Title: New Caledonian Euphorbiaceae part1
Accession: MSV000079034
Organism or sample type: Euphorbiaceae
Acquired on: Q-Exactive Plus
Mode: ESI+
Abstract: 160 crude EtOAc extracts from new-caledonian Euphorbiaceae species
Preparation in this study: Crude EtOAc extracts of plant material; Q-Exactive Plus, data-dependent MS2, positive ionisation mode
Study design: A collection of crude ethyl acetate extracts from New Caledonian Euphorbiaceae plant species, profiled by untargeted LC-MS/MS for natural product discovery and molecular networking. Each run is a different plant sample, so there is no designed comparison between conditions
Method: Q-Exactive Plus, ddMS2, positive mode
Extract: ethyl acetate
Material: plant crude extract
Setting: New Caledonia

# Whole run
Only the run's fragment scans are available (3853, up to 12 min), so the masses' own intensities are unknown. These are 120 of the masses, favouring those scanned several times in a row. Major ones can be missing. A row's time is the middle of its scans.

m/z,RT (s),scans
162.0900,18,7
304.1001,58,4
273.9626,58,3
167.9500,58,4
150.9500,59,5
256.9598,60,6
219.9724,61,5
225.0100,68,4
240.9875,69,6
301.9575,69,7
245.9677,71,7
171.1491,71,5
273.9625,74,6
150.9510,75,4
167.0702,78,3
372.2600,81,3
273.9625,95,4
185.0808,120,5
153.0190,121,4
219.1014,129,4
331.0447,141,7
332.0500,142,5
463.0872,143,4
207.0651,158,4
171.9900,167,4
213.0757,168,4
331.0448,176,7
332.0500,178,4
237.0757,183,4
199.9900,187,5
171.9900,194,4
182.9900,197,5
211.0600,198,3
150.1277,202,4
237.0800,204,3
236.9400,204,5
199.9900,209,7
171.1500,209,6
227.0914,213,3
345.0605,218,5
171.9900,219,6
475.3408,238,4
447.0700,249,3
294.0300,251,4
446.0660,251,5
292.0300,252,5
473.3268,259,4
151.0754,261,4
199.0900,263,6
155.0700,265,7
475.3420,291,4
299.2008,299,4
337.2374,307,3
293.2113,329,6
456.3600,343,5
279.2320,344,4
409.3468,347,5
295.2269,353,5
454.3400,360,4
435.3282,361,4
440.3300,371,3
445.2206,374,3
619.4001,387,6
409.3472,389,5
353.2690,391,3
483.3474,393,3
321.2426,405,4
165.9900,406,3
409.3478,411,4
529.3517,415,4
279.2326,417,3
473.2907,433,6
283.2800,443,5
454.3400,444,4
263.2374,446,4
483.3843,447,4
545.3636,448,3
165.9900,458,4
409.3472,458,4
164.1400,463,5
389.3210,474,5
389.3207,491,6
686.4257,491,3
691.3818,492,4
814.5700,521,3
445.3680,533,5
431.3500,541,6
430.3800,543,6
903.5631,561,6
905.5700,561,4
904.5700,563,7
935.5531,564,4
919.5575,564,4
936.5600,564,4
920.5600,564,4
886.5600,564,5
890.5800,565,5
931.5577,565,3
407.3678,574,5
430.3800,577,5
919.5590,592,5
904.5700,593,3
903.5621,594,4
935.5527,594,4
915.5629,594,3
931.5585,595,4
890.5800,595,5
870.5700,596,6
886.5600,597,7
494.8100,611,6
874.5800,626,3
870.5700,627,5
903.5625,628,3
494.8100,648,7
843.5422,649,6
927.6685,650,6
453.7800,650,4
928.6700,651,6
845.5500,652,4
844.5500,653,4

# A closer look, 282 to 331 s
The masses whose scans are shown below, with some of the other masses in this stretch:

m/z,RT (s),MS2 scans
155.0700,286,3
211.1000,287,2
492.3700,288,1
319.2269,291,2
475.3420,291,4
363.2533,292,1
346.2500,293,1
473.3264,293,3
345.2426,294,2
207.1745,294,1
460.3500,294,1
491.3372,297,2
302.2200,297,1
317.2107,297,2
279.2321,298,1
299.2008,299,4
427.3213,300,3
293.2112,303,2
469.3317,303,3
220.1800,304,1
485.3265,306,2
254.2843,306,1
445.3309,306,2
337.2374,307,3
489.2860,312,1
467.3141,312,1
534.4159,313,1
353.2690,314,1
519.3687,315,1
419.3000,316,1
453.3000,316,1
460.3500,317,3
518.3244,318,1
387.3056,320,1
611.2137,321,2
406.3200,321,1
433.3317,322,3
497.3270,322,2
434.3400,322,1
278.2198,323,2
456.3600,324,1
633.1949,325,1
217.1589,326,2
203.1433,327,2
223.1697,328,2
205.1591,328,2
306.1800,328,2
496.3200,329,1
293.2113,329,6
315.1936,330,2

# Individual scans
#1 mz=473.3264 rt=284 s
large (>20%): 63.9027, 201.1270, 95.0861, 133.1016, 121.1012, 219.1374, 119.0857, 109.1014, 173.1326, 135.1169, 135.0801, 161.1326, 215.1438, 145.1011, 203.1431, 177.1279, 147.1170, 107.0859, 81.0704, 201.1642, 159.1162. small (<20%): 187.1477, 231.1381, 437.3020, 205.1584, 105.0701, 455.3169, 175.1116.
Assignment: Small ions: 173.1326 C13H17+, 161.1326 C12H17+, 147.1170 C11H15+, 145.1011 C11H13+, 119.0857 C9H11+, 109.1014 C8H13+, 107.0859 C8H11+, 105.0701 C8H9+, 95.0861 C7H11+, 81.0704 C6H9+. No formula scored well. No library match.

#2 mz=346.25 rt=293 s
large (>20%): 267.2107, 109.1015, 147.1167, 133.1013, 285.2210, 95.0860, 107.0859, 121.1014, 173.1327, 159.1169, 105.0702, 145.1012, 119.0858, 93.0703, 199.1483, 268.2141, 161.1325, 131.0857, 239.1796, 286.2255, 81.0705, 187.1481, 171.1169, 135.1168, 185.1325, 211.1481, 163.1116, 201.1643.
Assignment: Small ions: 173.1327 C13H17+, 171.1169 C13H15+, 161.1325 C12H17+, 159.1169 C12H15+, 147.1167 C11H15+, 145.1012 C11H13+, 131.0857 C10H11+, 119.0858 C9H11+, 109.1015 C8H13+, 107.0859 C8H11+, 105.0702 C8H9+, 95.0860 C7H11+, 93.0703 C7H9+, 81.0705 C6H9+. No formula scored well. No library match.

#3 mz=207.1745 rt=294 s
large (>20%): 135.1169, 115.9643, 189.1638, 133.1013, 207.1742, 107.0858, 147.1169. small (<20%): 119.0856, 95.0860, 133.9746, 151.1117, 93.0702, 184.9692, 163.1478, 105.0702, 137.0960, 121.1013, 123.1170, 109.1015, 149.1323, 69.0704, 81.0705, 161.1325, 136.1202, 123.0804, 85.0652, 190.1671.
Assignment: Small ions: 163.1478 C12H19+, 161.1325 C12H17+, 149.1323 C11H17+, 147.1169 C11H15+, 123.1170 C9H15+, 119.0856 C9H11+, 109.1015 C8H13+, 107.0858 C8H11+, 105.0702 C8H9+, 95.0860 C7H11+, 93.0702 C7H9+, 81.0705 C6H9+, 69.0704 C5H9+. No formula scored well. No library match.

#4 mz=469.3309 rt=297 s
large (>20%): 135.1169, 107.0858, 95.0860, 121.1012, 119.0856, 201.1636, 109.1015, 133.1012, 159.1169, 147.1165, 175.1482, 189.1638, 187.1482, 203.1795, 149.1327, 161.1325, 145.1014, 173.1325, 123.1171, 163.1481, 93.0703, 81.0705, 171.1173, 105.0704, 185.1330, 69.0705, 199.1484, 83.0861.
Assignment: Level 3: C30H44O4 | [M+H]+ | CC1(C(=O)O)CCC2(C)CCC3(C)C(=C2C1)CC(=O)C1C2(C)CCC(=O)C(C)(C)C2CCC13C or isomer.
Peak formulas, by exact mass:
m/z 69.0705 C5H9+
m/z 81.0705 C6H9+
m/z 93.0703 C7H9+
m/z 95.0860 C7H11+
m/z 105.0704 C8H9+
m/z 107.0858 C8H11+
m/z 109.1015 C8H13+
m/z 119.0856 C9H11+
m/z 123.1171 C9H15+
m/z 145.1014 C11H13+
m/z 147.1165 C11H15+
m/z 149.1327 C11H17+
m/z 159.1169 C12H15+
m/z 161.1325 C12H17+
m/z 163.1481 C12H19+
m/z 171.1173 C13H15+
m/z 173.1325 C13H17+
m/z 175.1482 C13H19+
m/z 187.1482 C14H19+
m/z 189.1638 C14H21+
m/z 199.1484 C15H19+

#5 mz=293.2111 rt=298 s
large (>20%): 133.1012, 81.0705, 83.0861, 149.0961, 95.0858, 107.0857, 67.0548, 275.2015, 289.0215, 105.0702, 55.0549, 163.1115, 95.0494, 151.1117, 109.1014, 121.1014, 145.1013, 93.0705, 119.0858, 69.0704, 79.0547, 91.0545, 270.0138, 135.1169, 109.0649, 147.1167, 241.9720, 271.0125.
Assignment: FA 18:3;O2, C18H30O4, [M+H-H2O]+ (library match). Class: fatty acid.
Peak formulas, by exact mass:
m/z 55.0549 C4H7+
m/z 67.0548 C5H7+
m/z 69.0704 C5H9+
m/z 79.0547 C6H7+
m/z 81.0705 C6H9+
m/z 83.0861 C6H11+
m/z 91.0545 C7H7+
m/z 93.0705 C7H9+
m/z 95.0494 C6H7O+
m/z 95.0858 C7H11+
m/z 105.0702 C8H9+
m/z 107.0857 C8H11+
m/z 109.0649 C7H9O+
m/z 109.1014 C8H13+
m/z 119.0858 C9H11+
m/z 145.1013 C11H13+
m/z 147.1167 C11H15+
m/z 149.0961 C10H13O+
m/z 151.1117 C10H15O+
m/z 163.1115 C11H15O+
m/z 275.2015 C18H27O2+ (H2O lost)

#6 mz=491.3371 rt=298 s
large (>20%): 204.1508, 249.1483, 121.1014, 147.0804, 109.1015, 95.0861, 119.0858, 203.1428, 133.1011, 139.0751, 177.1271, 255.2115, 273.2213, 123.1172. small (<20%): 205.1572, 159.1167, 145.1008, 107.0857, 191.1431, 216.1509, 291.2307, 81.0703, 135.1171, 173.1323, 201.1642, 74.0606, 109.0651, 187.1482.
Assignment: Small ions: 173.1323 C13H17+, 159.1167 C12H15+, 145.1008 C11H13+, 123.1172 C9H15+, 119.0858 C9H11+, 109.1015 C8H13+, 109.0651 C7H9O+, 107.0857 C8H11+, 95.0861 C7H11+, 81.0703 C6H9+, 74.0606 C3H8NO+. No formula scored well. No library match.

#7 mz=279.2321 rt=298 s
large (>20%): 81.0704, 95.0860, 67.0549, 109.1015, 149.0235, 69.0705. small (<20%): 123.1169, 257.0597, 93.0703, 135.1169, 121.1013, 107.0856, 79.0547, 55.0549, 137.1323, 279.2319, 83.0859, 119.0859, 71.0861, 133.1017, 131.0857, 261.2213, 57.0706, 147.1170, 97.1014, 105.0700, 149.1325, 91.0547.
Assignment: C18H32O3, seen as [M+H-H2O]+: FA 18:2;O. Class: fatty acid.
Peak formulas, by exact mass:
m/z 55.0549 C4H7+
m/z 57.0706 C4H9+
m/z 67.0549 C5H7+
m/z 69.0705 C5H9+
m/z 71.0861 C5H11+
m/z 79.0547 C6H7+
m/z 81.0704 C6H9+
m/z 83.0859 C6H11+
m/z 91.0547 C7H7+
m/z 93.0703 C7H9+
m/z 95.0860 C7H11+
m/z 97.1014 C7H13+
m/z 105.0700 C8H9+
m/z 107.0856 C8H11+
m/z 109.1015 C8H13+
m/z 119.0859 C9H11+
m/z 123.1169 C9H15+
m/z 131.0857 C10H11+
m/z 137.1323 C10H17+
m/z 147.1170 C11H15+
m/z 149.1325 C11H17+
m/z 261.2213 C18H29O+ (H2O lost)
m/z 279.2319 C18H31O2+ precursor

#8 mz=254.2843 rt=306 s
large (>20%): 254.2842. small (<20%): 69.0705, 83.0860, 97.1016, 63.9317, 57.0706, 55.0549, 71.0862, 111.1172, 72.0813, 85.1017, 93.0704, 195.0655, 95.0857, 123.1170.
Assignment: [M+H]+, C17H35N, CCCCCCCCCCCC1CCCC(C)N1, 2-methyl-6-undecylpiperidine [level 2] Chain, branch and double-bond positions are not determined.
Peak formulas, by exact mass:
m/z 55.0549 C4H7+
m/z 57.0706 C4H9+
m/z 69.0705 C5H9+
m/z 71.0862 C5H11+
m/z 83.0860 C6H11+
m/z 85.1017 C6H13+
m/z 97.1016 C7H13+
m/z 111.1172 C8H15+
m/z 254.2842 C17H36N+ precursor

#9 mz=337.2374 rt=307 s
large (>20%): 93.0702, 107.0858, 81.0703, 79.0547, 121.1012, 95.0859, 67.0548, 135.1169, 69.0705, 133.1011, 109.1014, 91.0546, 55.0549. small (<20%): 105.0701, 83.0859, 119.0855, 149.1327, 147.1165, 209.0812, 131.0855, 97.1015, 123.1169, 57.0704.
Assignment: Neutral formula C20H34O5 ([M+H-H2O]+); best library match Prostaglandin H1, SMILES CCCCCC(O)C=CC1C2CC(OO2)C1CCCCCCC(=O)O. Class: Fatty Acyls.
Peak formulas, by exact mass:
m/z 55.0549 C4H7+
m/z 57.0704 C4H9+
m/z 67.0548 C5H7+
m/z 69.0705 C5H9+
m/z 79.0547 C6H7+
m/z 81.0703 C6H9+
m/z 83.0859 C6H11+
m/z 91.0546 C7H7+
m/z 93.0702 C7H9+
m/z 95.0859 C7H11+
m/z 97.1015 C7H13+
m/z 105.0701 C8H9+
m/z 107.0858 C8H11+
m/z 109.1014 C8H13+
m/z 119.0855 C9H11+
m/z 123.1169 C9H15+
m/z 131.0855 C10H11+
m/z 147.1165 C11H15+
m/z 149.1327 C11H17+
m/z 209.0812 C11H13O4+

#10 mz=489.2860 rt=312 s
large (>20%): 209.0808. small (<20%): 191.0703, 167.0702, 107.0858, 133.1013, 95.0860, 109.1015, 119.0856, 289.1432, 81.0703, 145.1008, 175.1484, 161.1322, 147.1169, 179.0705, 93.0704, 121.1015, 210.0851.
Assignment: Small ions: 161.1322 C12H17+, 147.1169 C11H15+, 145.1008 C11H13+, 119.0856 C9H11+, 109.1015 C8H13+, 107.0858 C8H11+, 95.0860 C7H11+, 93.0704 C7H9+, 81.0703 C6H9+. No formula scored well. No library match.

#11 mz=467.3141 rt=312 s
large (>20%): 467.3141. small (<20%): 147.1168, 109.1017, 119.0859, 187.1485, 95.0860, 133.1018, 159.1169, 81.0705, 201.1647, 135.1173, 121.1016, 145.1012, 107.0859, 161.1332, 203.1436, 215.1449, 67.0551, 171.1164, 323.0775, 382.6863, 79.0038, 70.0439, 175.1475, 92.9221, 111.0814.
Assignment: Small ions: 171.1164 C13H15+, 161.1332 C12H17+, 159.1169 C12H15+, 147.1168 C11H15+, 145.1012 C11H13+, 119.0859 C9H11+, 111.0814 C7H11O+, 109.1017 C8H13+, 107.0859 C8H11+, 95.0860 C7H11+, 81.0705 C6H9+, 67.0551 C5H7+. No formula scored well. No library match.

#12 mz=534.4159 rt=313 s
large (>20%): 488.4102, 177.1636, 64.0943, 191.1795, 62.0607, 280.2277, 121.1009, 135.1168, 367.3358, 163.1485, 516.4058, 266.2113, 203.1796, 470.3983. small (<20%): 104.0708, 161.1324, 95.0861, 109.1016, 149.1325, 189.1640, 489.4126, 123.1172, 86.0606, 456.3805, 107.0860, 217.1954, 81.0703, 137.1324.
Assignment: Small ions: 163.1485 C12H19+, 161.1324 C12H17+, 149.1325 C11H17+, 137.1324 C10H17+, 123.1172 C9H15+, 109.1016 C8H13+, 107.0860 C8H11+, 104.0708 C4H10NO2+, 95.0861 C7H11+, 86.0606 C4H8NO+, 81.0703 C6H9+, 62.0607 C2H8NO+. No formula scored well. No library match.

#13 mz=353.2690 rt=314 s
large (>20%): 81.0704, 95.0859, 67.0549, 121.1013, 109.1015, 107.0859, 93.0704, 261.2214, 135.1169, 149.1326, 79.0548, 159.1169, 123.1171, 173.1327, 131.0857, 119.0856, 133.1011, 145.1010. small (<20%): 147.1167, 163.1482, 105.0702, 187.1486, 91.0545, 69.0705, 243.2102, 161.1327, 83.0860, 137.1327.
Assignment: C21H36O4, seen as [M+H]+: MG 18:3.
Peak formulas, by exact mass:
m/z 67.0549 C5H7+
m/z 69.0705 C5H9+
m/z 79.0548 C6H7+
m/z 81.0704 C6H9+
m/z 83.0860 C6H11+
m/z 91.0545 C7H7+
m/z 93.0704 C7H9+
m/z 95.0859 C7H11+
m/z 105.0702 C8H9+
m/z 107.0859 C8H11+
m/z 109.1015 C8H13+
m/z 119.0856 C9H11+
m/z 123.1171 C9H15+
m/z 131.0857 C10H11+
m/z 137.1327 C10H17+
m/z 145.1010 C11H13+
m/z 147.1167 C11H15+
m/z 149.1326 C11H17+
m/z 159.1169 C12H15+
m/z 161.1327 C12H17+
m/z 163.1482 C12H19+
m/z 173.1327 C13H17+
m/z 187.1486 C14H19+
m/z 243.2102 C18H27+
m/z 261.2214 C18H29O+ (C3H8O3 lost)

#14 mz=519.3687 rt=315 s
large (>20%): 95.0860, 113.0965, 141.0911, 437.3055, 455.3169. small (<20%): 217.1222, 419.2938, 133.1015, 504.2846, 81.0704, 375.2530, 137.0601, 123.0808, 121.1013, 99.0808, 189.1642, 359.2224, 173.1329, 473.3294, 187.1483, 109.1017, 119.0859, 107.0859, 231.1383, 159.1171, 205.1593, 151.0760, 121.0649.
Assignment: Small ions: 173.1329 C13H17+, 159.1171 C12H15+, 123.0808 C8H11O+, 119.0859 C9H11+, 113.0965 C7H13O+, 109.1017 C8H13+, 107.0859 C8H11+, 99.0808 C6H11O+, 95.0860 C7H11+, 81.0704 C6H9+. No formula scored well. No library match.

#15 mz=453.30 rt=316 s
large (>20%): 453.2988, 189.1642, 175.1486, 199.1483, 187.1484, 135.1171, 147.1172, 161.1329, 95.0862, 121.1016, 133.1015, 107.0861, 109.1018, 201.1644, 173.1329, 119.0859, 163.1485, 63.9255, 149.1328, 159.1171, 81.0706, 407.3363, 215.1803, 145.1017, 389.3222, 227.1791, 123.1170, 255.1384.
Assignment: Small ions: 173.1329 C13H17+, 163.1485 C12H19+, 161.1329 C12H17+, 159.1171 C12H15+, 149.1328 C11H17+, 147.1172 C11H15+, 145.1017 C11H13+, 123.1170 C9H15+, 119.0859 C9H11+, 109.1018 C8H13+, 107.0861 C8H11+, 95.0862 C7H11+, 81.0706 C6H9+. No formula scored well. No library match.

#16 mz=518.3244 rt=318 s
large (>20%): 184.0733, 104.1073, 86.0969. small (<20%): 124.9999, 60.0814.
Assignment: Fragments are those of a lysophosphatidylcholine. Mass fits LPC 18:3, C26H48NO7P, as [M+H]+.
Peak formulas, by exact mass:
m/z 60.0814 C3H10N+
m/z 86.0969 C5H12N+
m/z 104.1073 C5H14NO+
m/z 124.9999 C2H6O4P+
m/z 184.0733 C5H15NO4P+

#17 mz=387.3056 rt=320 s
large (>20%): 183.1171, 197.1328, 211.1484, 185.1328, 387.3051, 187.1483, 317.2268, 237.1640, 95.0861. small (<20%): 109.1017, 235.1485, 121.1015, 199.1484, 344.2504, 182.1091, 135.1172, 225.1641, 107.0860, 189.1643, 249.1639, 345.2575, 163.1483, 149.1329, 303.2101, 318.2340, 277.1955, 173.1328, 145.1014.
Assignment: Small ions: 173.1328 C13H17+, 163.1483 C12H19+, 149.1329 C11H17+, 145.1014 C11H13+, 109.1017 C8H13+, 107.0860 C8H11+, 95.0861 C7H11+. No formula scored well. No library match.

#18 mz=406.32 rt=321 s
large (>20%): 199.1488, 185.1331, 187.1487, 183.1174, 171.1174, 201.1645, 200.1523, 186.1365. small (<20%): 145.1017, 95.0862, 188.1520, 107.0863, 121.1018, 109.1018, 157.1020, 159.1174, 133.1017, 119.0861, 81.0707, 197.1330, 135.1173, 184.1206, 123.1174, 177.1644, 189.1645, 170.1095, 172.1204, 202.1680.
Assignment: Small ions: 171.1174 C13H15+, 159.1174 C12H15+, 157.1020 C12H13+, 145.1017 C11H13+, 123.1174 C9H15+, 119.0861 C9H11+, 109.1018 C8H13+, 107.0863 C8H11+, 95.0862 C7H11+, 81.0707 C6H9+. No formula scored well. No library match.

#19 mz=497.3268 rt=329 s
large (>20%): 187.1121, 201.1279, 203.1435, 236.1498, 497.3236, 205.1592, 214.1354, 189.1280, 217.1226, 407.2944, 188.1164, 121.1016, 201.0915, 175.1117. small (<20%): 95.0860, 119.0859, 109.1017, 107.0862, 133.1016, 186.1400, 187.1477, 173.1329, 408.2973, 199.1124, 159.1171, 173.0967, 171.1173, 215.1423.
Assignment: Small ions: 173.1329 C13H17+, 171.1173 C13H15+, 159.1171 C12H15+, 119.0859 C9H11+, 109.1017 C8H13+, 107.0862 C8H11+, 95.0860 C7H11+. No formula scored well. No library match.

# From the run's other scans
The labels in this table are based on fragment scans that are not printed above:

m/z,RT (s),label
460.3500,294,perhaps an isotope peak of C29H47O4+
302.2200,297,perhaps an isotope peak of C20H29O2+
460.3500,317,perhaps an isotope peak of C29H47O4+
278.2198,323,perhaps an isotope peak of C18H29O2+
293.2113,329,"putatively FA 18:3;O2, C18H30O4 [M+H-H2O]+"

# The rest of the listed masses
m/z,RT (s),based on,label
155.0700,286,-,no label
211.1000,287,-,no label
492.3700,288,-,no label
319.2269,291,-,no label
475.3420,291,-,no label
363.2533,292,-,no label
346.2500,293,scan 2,no label
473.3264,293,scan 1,no label
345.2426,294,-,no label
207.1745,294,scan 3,no label
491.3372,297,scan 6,no label
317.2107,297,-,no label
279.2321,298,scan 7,"putatively FA 18:2;O, C18H32O3 [M+H-H2O]+"
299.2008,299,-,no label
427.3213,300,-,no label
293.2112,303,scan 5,"putatively FA 18:3;O2, C18H30O4 [M+H-H2O]+"
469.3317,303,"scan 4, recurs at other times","tentatively CC1(C(=O)O)CCC2(C)CCC3(C)C(=C2C1)CC(=O)C1C2(C)CCC(=O)C(C)(C)C2CCC13C or an isomer, C30H44O4 [M+H]+ (perhaps background, or a peak's tail)"
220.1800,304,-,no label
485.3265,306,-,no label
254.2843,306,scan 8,"putatively 2-methyl-6-undecylpiperidine or an isomer, C17H35N [M+H]+"
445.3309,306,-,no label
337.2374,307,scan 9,"putatively Prostaglandin H1, C20H34O5 [M+H-H2O]+"
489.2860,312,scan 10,no label
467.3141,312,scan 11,no label
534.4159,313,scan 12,no label
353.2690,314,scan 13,"putatively MG 18:3, C21H36O4 [M+H]+"
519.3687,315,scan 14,no label
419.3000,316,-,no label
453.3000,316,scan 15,no label
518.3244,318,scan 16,"LPC 18:3, C26H48NO7P [M+H]+"
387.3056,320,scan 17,no label
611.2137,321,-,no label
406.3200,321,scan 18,no label
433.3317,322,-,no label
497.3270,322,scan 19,no label
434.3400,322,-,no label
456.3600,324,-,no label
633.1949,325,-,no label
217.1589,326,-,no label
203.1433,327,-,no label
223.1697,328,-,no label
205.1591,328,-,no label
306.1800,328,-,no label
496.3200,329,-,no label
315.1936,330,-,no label